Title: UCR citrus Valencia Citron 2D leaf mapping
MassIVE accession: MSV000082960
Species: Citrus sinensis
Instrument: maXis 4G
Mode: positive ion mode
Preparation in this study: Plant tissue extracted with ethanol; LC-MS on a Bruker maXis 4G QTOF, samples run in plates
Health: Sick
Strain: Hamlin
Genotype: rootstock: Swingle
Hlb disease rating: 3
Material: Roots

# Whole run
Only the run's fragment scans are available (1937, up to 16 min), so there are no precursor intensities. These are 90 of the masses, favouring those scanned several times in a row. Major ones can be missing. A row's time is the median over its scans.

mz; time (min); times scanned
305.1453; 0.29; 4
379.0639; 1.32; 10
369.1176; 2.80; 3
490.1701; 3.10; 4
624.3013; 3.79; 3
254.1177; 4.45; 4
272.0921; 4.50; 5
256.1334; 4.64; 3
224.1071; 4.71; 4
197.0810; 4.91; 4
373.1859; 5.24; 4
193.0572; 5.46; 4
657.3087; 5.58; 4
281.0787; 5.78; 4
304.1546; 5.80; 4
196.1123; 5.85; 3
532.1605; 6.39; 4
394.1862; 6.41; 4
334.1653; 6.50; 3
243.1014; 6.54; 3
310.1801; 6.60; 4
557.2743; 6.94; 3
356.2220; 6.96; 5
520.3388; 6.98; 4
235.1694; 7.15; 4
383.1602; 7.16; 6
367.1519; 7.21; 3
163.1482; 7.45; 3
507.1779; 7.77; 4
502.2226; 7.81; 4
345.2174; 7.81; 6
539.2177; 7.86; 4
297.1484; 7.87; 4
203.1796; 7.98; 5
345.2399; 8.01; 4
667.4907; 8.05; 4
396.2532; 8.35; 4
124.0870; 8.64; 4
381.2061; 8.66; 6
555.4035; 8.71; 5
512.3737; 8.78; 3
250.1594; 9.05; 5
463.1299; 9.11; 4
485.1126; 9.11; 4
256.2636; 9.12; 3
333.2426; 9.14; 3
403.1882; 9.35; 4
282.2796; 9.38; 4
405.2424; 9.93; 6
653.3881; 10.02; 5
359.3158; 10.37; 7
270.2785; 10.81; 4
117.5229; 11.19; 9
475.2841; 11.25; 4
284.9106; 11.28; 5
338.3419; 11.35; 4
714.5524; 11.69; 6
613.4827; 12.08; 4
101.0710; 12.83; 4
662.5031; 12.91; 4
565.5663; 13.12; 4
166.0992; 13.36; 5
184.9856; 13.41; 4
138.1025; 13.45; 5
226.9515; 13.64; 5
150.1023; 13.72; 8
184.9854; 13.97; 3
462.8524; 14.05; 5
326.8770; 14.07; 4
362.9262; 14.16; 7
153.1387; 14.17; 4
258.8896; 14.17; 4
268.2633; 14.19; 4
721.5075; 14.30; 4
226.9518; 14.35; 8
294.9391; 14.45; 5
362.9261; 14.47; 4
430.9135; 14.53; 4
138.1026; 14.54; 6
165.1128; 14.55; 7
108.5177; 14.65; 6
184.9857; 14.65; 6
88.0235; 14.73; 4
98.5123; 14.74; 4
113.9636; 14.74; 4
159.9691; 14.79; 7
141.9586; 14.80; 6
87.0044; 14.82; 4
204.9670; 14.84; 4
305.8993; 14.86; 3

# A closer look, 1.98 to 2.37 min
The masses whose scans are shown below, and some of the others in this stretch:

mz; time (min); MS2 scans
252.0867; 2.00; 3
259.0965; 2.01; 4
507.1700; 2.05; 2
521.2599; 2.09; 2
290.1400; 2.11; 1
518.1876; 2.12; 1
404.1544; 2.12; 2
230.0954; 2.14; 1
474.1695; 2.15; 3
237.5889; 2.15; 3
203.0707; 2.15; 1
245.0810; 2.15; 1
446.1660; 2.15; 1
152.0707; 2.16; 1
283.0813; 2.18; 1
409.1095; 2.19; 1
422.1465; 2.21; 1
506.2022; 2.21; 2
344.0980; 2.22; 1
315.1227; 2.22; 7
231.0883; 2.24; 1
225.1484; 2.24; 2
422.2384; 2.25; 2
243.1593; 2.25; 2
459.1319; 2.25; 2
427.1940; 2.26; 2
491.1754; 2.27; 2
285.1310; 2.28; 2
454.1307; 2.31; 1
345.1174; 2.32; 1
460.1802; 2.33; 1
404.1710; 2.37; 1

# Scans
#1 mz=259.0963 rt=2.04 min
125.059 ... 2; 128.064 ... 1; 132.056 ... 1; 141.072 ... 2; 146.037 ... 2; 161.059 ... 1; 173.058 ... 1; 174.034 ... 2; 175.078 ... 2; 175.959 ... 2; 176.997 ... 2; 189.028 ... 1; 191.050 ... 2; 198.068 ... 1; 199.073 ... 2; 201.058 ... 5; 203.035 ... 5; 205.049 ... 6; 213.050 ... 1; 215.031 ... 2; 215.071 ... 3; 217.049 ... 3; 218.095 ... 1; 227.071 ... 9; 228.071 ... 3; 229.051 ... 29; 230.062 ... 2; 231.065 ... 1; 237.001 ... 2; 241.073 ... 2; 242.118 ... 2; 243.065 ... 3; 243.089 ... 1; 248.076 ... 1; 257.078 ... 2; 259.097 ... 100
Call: [M+H]+ of C15H14O4; a weak lead is Xanthoxyletin, COc1c2c(cc3oc(=O)ccc13)OC(C)(C)C=C2 or something close to it. Likely class: Coumarins and derivatives.
Candidates for C15H14O4 [M+H]+, with the chance of each:
- Xanthoxyletin, COc1c2c(cc3oc(=O)ccc13)OC(C)(C)C=C2 (0.10)
- 4-methoxy-8,8-dimethylpyrano[2,3-f]chromen-2-one, COc1cc(=O)oc2c3c(ccc12)OC(C)(C)C=C3 (0.10)
- Alloxanthoxyletin, COc1cc2oc(=O)ccc2c2c1C=CC(C)(C)O2 (0.10)
- 5-Methoxyseselin, COc1cc2c(c3oc(=O)ccc13)C=CC(C)(C)O2 (0.08)
- none of these (0.62)
Assigned peaks:
- 259.097 precursor
- 243.065 C14H11O4+
- 231.065 C13H11O4+
- 229.051 C13H9O4+
- 227.071 C14H11O3+
- 217.049 C12H9O4+
- 215.071 C13H11O3+
- 205.049 C11H9O4+
- 203.035 C11H7O4+
- 173.058 C11H9O2+
- 161.059 C10H9O2+
- 125.059 C7H9O2+

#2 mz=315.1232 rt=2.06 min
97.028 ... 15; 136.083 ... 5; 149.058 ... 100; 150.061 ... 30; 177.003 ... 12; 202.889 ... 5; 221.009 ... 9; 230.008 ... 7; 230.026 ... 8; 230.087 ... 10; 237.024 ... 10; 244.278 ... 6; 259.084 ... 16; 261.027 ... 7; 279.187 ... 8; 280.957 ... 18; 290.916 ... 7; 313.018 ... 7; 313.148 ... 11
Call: [M+H]+ of C18H18O5; best candidate, uncertain: Diethylene glycol dibenzoate, O=C(OCCOCCOC(=O)c1ccccc1)c1ccccc1. This scan alone may not settle the call.
Candidates for C18H18O5 [M+H]+, with the chance of each:
- Diethylene glycol dibenzoate, O=C(OCCOCCOC(=O)c1ccccc1)c1ccccc1 (0.69)
- none of these (0.31)
Assigned peaks:
- 149.058 C9H9O2+
- 97.028 C5H5O2+

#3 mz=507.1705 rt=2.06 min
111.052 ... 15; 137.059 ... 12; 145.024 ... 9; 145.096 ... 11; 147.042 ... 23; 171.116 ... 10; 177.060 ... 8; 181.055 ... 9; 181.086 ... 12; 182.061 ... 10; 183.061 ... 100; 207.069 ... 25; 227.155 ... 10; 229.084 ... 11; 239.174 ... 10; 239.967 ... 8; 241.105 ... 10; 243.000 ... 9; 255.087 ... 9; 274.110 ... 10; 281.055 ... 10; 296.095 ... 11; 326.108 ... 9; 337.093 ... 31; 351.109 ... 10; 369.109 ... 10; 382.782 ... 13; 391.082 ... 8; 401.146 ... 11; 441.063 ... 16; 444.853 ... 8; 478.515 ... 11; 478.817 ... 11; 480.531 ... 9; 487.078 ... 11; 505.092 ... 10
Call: Ion formula C21H31O14+; adduct and structure open. This scan alone may not settle the call. Some main peaks are unassigned, so the spectrum may be mixed.

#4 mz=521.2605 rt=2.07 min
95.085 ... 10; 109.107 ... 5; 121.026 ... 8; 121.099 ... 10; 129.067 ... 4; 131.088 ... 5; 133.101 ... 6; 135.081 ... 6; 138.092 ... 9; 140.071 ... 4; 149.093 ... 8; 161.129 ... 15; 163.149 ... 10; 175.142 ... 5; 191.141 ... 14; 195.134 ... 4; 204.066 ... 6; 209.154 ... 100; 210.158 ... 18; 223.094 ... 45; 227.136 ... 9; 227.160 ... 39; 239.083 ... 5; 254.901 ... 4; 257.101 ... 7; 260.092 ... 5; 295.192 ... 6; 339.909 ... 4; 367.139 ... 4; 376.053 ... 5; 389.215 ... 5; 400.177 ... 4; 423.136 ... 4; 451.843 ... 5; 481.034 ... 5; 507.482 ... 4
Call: Ion formula C24H41O12+; adduct and structure open. This scan alone may not settle the call. Some main peaks are unassigned, so the spectrum may be mixed.

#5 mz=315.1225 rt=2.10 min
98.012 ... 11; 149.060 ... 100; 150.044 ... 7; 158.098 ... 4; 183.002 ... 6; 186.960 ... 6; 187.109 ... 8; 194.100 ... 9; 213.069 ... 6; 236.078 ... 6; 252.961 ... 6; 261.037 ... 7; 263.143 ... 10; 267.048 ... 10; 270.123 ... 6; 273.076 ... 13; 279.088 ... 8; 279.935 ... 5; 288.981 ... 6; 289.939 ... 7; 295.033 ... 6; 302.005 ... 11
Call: Best ion formula, uncertain: C18H19O5+. This scan alone may not settle the call.
Assigned peaks:
- 273.076 C15H13O5+
- 213.069 C17H9+
- 149.060 C9H9O2+

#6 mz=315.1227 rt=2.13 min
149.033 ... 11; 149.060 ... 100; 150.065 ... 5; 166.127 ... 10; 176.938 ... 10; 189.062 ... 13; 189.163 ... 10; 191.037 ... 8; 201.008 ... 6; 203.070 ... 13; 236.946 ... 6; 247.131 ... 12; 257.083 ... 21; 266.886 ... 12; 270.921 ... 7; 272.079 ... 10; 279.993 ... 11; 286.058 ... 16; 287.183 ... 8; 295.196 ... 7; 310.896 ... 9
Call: Ion C18H19O5+, likely [M+H]+ of C18H18O5; structure open.
Assigned peaks:
- 203.070 C12H11O3+
- 149.060 C9H9O2+

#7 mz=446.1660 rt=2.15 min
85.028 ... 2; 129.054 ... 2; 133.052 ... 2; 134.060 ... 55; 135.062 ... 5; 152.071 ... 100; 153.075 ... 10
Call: Ion C19H28NO11+, likely [M+H]+ of C19H27NO11; structure open.
Candidates for C19H27NO11 [M+H]+, with the chance of each:
- Lucuminamide, NC(=O)C(OC1OC(COC2OCC(O)C(O)C2O)C(O)C(O)C1O)c1ccccc1 (0.07)
- CNc1ccccc1C(=O)OC1OC(COC2OCC(O)C(O)C2O)C(O)C(O)C1O (in silico) (0.05)
- CNc1ccccc1C(=O)OC1OC(COC2OCC(O)(CO)C2O)C(O)C(O)C1O (in silico) (0.03)
- none of these (0.85)
Assigned peaks:
- 152.071 C8H10NO2+
- 134.060 C8H8NO+

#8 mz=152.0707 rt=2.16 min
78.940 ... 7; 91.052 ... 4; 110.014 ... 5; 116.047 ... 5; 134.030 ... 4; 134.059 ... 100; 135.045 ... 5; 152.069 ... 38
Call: Ion formula C8H10NO2+; adduct and structure open. May be an in-source fragment.
Assigned peaks:
- 152.069 precursor
- 135.045 C8H7O2+
- 134.059 C8H8NO+

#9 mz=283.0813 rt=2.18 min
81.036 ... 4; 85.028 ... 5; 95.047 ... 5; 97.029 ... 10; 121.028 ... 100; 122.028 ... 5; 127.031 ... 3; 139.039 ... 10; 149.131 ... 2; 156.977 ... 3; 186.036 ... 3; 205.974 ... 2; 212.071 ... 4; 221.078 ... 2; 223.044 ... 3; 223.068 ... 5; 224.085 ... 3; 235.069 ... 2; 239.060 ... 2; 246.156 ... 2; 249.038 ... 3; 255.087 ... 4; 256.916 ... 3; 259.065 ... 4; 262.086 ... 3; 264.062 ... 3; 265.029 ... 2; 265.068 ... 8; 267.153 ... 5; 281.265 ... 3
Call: Ion formula C13H15O7+; adduct and structure open.
Assigned peaks:
- 265.068 C13H13O6+
- 139.039 C7H7O3+
- 121.028 C7H5O2+
- 97.029 C5H5O2+
- 85.028 C4H5O2+

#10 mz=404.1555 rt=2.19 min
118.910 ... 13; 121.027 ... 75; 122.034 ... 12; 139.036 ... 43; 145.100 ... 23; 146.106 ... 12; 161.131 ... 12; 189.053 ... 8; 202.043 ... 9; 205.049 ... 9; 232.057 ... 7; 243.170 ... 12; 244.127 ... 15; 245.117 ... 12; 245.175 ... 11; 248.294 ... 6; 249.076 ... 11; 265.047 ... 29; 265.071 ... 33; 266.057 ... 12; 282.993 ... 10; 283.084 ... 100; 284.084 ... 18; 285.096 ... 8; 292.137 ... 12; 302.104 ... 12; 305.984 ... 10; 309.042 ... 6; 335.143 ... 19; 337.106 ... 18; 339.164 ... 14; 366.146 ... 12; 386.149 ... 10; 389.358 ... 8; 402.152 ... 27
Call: Best ion formula, uncertain: C17H26NO10+. This scan alone may not settle the call. Some main peaks are unassigned, so the spectrum may be mixed.

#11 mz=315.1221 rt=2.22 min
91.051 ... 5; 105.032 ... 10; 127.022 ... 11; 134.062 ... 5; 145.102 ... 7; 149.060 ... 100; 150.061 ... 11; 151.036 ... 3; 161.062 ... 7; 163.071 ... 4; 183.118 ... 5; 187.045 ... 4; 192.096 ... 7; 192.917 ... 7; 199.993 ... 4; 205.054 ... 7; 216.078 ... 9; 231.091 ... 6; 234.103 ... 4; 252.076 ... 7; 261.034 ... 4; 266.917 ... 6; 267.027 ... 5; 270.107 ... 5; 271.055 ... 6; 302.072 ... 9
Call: Ion C18H19O5+, likely [M+H]+ of C18H18O5; structure open. This scan alone may not settle the call.
Candidates for C18H18O5 [M+H]+, with the chance of each:
- Diethylene glycol dibenzoate, O=C(OCCOCCOC(=O)c1ccccc1)c1ccccc1 (0.29)
- none of these (0.71)
Assigned peaks:
- 149.060 C9H9O2+
- 145.102 C11H13+

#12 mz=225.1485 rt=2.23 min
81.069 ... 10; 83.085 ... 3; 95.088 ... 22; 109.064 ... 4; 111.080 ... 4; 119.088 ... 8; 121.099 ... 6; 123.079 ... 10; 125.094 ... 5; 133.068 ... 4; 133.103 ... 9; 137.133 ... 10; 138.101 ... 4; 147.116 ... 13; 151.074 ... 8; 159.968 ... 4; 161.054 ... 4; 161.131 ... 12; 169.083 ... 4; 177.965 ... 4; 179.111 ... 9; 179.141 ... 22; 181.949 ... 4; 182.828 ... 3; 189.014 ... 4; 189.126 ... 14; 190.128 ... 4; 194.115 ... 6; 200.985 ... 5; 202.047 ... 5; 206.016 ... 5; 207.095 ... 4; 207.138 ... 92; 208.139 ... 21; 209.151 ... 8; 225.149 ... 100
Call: Ion formula C13H21O3+; adduct and structure open. This scan alone may not settle the call.
Assigned peaks:
- 225.149 precursor
- 207.138 C13H19O2+
- 189.126 C13H17O+
- 179.141 C12H19O+
- 161.131 C12H17+
- 151.074 C9H11O2+
- 147.116 C11H15+
- 137.133 C10H17+
- 111.080 C7H11O+
- 109.064 C7H9O+
- 81.069 C6H9+

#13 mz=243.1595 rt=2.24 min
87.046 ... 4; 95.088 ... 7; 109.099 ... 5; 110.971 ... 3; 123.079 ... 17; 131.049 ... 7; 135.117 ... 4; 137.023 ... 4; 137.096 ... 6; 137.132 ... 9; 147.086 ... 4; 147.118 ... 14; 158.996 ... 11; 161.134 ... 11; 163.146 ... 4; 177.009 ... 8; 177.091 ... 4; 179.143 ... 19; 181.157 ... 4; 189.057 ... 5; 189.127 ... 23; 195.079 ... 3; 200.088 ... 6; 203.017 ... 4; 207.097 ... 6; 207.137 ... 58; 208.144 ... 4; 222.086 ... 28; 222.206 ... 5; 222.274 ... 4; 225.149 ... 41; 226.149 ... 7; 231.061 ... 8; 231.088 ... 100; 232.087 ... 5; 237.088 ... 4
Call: Ion C13H23O4+, likely [M+H]+ of C13H22O4; structure open.

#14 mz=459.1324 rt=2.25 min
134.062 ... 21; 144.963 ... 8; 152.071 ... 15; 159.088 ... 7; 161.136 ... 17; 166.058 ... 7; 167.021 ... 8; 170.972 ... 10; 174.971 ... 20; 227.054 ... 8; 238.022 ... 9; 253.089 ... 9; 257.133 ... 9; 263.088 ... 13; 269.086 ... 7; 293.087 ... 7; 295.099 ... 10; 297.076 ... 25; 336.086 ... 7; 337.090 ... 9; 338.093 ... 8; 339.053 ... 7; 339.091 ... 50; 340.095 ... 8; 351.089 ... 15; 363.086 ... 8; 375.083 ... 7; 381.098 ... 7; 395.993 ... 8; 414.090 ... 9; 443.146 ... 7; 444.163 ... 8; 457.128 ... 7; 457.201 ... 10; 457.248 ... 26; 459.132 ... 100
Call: Mass differences fit C6H10O5 to 297.076. No confident formula. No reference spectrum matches.

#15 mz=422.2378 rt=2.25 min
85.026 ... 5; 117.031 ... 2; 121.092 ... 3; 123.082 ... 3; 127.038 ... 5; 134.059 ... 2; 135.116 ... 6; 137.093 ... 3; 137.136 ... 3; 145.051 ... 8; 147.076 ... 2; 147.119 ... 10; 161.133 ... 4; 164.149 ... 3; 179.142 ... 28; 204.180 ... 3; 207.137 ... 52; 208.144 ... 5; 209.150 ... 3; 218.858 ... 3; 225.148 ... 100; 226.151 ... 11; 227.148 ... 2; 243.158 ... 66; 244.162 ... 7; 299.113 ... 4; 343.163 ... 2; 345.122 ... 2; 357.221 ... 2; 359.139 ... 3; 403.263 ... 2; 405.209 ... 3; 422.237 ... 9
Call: Ion C19H36NO9+, likely [M+NH4]+ of C19H32O9; structure open.
Assigned peaks:
- 422.237 precursor
- 243.158 C13H23O4+
- 225.148 C13H21O3+
- 207.137 C13H19O2+
- 179.142 C12H19O+
- 145.051 C6H9O4+
- 135.116 C10H15+
- 127.038 C6H7O3+

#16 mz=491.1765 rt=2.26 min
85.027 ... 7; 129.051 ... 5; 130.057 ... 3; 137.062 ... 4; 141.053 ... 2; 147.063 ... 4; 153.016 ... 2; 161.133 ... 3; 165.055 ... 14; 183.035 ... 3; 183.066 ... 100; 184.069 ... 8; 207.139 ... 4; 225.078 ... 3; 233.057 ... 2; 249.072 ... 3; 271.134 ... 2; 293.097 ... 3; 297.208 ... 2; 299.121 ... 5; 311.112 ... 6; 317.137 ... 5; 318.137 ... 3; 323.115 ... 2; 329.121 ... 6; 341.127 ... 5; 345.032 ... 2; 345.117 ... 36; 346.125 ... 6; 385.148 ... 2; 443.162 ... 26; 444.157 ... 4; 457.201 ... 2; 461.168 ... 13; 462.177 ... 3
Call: Ion C21H31O13+, likely [M+H]+ of C21H30O13; structure open. Likely class: Organooxygen compounds.
Candidates for C21H30O13 [M+H]+, with the chance of each:
- COc1cc(O)c(C(C)=O)c(OC2OC(COC3OC(C)C(O)C(O)C3O)C(O)C(O)C2O)c1 (0.06)
- COc1cc(OC2OC(COC3OC(C)C(O)C(O)C3O)C(O)C(O)C2O)cc(O)c1C(C)=O (0.05)
- none of these (0.89)
Assigned peaks:
- 461.168 C20H29O12+
- 345.117 C15H21O9+
- 329.121 C15H21O8+
- 317.137 C18H21O5+
- 311.112 C15H19O7+
- 207.139 C13H19O2+
- 183.066 C9H11O4+
- 165.055 C9H9O3+
- 85.027 C4H5O2+

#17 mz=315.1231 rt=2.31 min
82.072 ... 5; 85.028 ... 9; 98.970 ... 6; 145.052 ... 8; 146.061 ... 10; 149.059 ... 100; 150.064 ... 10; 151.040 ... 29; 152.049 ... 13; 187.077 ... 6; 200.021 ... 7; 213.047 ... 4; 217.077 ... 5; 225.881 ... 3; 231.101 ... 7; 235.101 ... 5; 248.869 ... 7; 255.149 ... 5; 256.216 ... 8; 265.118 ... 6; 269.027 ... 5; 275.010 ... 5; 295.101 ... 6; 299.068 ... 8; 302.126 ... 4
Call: Best ion formula, uncertain: C18H19O5+.
Assigned peaks:
- 231.101 C14H15O3+
- 187.077 C12H11O2+
- 151.040 C8H7O3+
- 149.059 C9H9O2+
- 85.028 C4H5O2+

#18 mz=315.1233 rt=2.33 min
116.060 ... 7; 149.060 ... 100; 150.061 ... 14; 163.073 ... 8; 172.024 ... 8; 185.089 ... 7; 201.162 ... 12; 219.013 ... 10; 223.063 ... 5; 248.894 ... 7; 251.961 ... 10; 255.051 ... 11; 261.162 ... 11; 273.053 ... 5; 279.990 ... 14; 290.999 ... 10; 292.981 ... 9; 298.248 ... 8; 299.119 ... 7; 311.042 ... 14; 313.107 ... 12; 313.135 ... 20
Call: Best ion formula, uncertain: C18H19O5+. This scan alone may not settle the call.

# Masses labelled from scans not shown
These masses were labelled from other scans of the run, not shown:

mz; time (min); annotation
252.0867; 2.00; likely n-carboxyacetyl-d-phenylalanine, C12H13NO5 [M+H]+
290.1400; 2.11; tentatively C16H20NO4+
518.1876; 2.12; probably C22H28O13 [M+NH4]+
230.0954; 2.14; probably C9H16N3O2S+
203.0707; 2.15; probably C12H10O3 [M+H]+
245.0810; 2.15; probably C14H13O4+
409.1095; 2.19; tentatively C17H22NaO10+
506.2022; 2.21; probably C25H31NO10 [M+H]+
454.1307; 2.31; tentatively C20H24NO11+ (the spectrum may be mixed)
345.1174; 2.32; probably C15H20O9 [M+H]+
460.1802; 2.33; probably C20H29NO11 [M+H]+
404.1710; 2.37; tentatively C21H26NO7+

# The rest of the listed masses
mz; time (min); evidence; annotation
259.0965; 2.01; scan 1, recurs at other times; tentatively Xanthoxyletin or an isomer, C15H14O4 [M+H]+ (perhaps background, or a peak's tail)
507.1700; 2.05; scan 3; probably C21H31O14+ (the spectrum may be mixed)
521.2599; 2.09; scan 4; probably C24H41O12+ (the spectrum may be mixed)
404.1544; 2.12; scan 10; tentatively C17H26NO10+ (the spectrum may be mixed)
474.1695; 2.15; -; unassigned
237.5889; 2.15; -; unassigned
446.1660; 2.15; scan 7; probably C19H27NO11 [M+H]+
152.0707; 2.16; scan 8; C8H10NO2+
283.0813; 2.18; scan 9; C13H15O7+
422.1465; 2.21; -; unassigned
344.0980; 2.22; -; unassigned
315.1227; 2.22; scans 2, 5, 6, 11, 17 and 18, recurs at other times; tentatively Diethylene glycol dibenzoate, C18H18O5 [M+H]+, usually a lab contaminant (perhaps background, or a peak's tail)
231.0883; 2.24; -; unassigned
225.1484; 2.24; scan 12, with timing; probably [M+H-H2O]+ of the molecule that gives 243.1593 (C13H22O4)
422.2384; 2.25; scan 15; probably C19H32O9 [M+NH4]+
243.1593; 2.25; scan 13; probably C13H22O4 [M+H]+
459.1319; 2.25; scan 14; unassigned
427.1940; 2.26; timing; probably [M+Na]+ of the molecule that gives 422.2384 (C19H32O9)
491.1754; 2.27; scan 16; probably C21H30O13 [M+H]+
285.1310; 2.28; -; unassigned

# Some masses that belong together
- At 2.25 min, 2 masses probably come from one molecule, C19H32O9: 422.2384 [M+NH4]+ and 427.1940 [M+Na]+.
- At 2.25 min, 2 masses probably come from one molecule, C13H22O4: 243.1593 [M+H]+ and 225.1484 [M+H-H2O]+.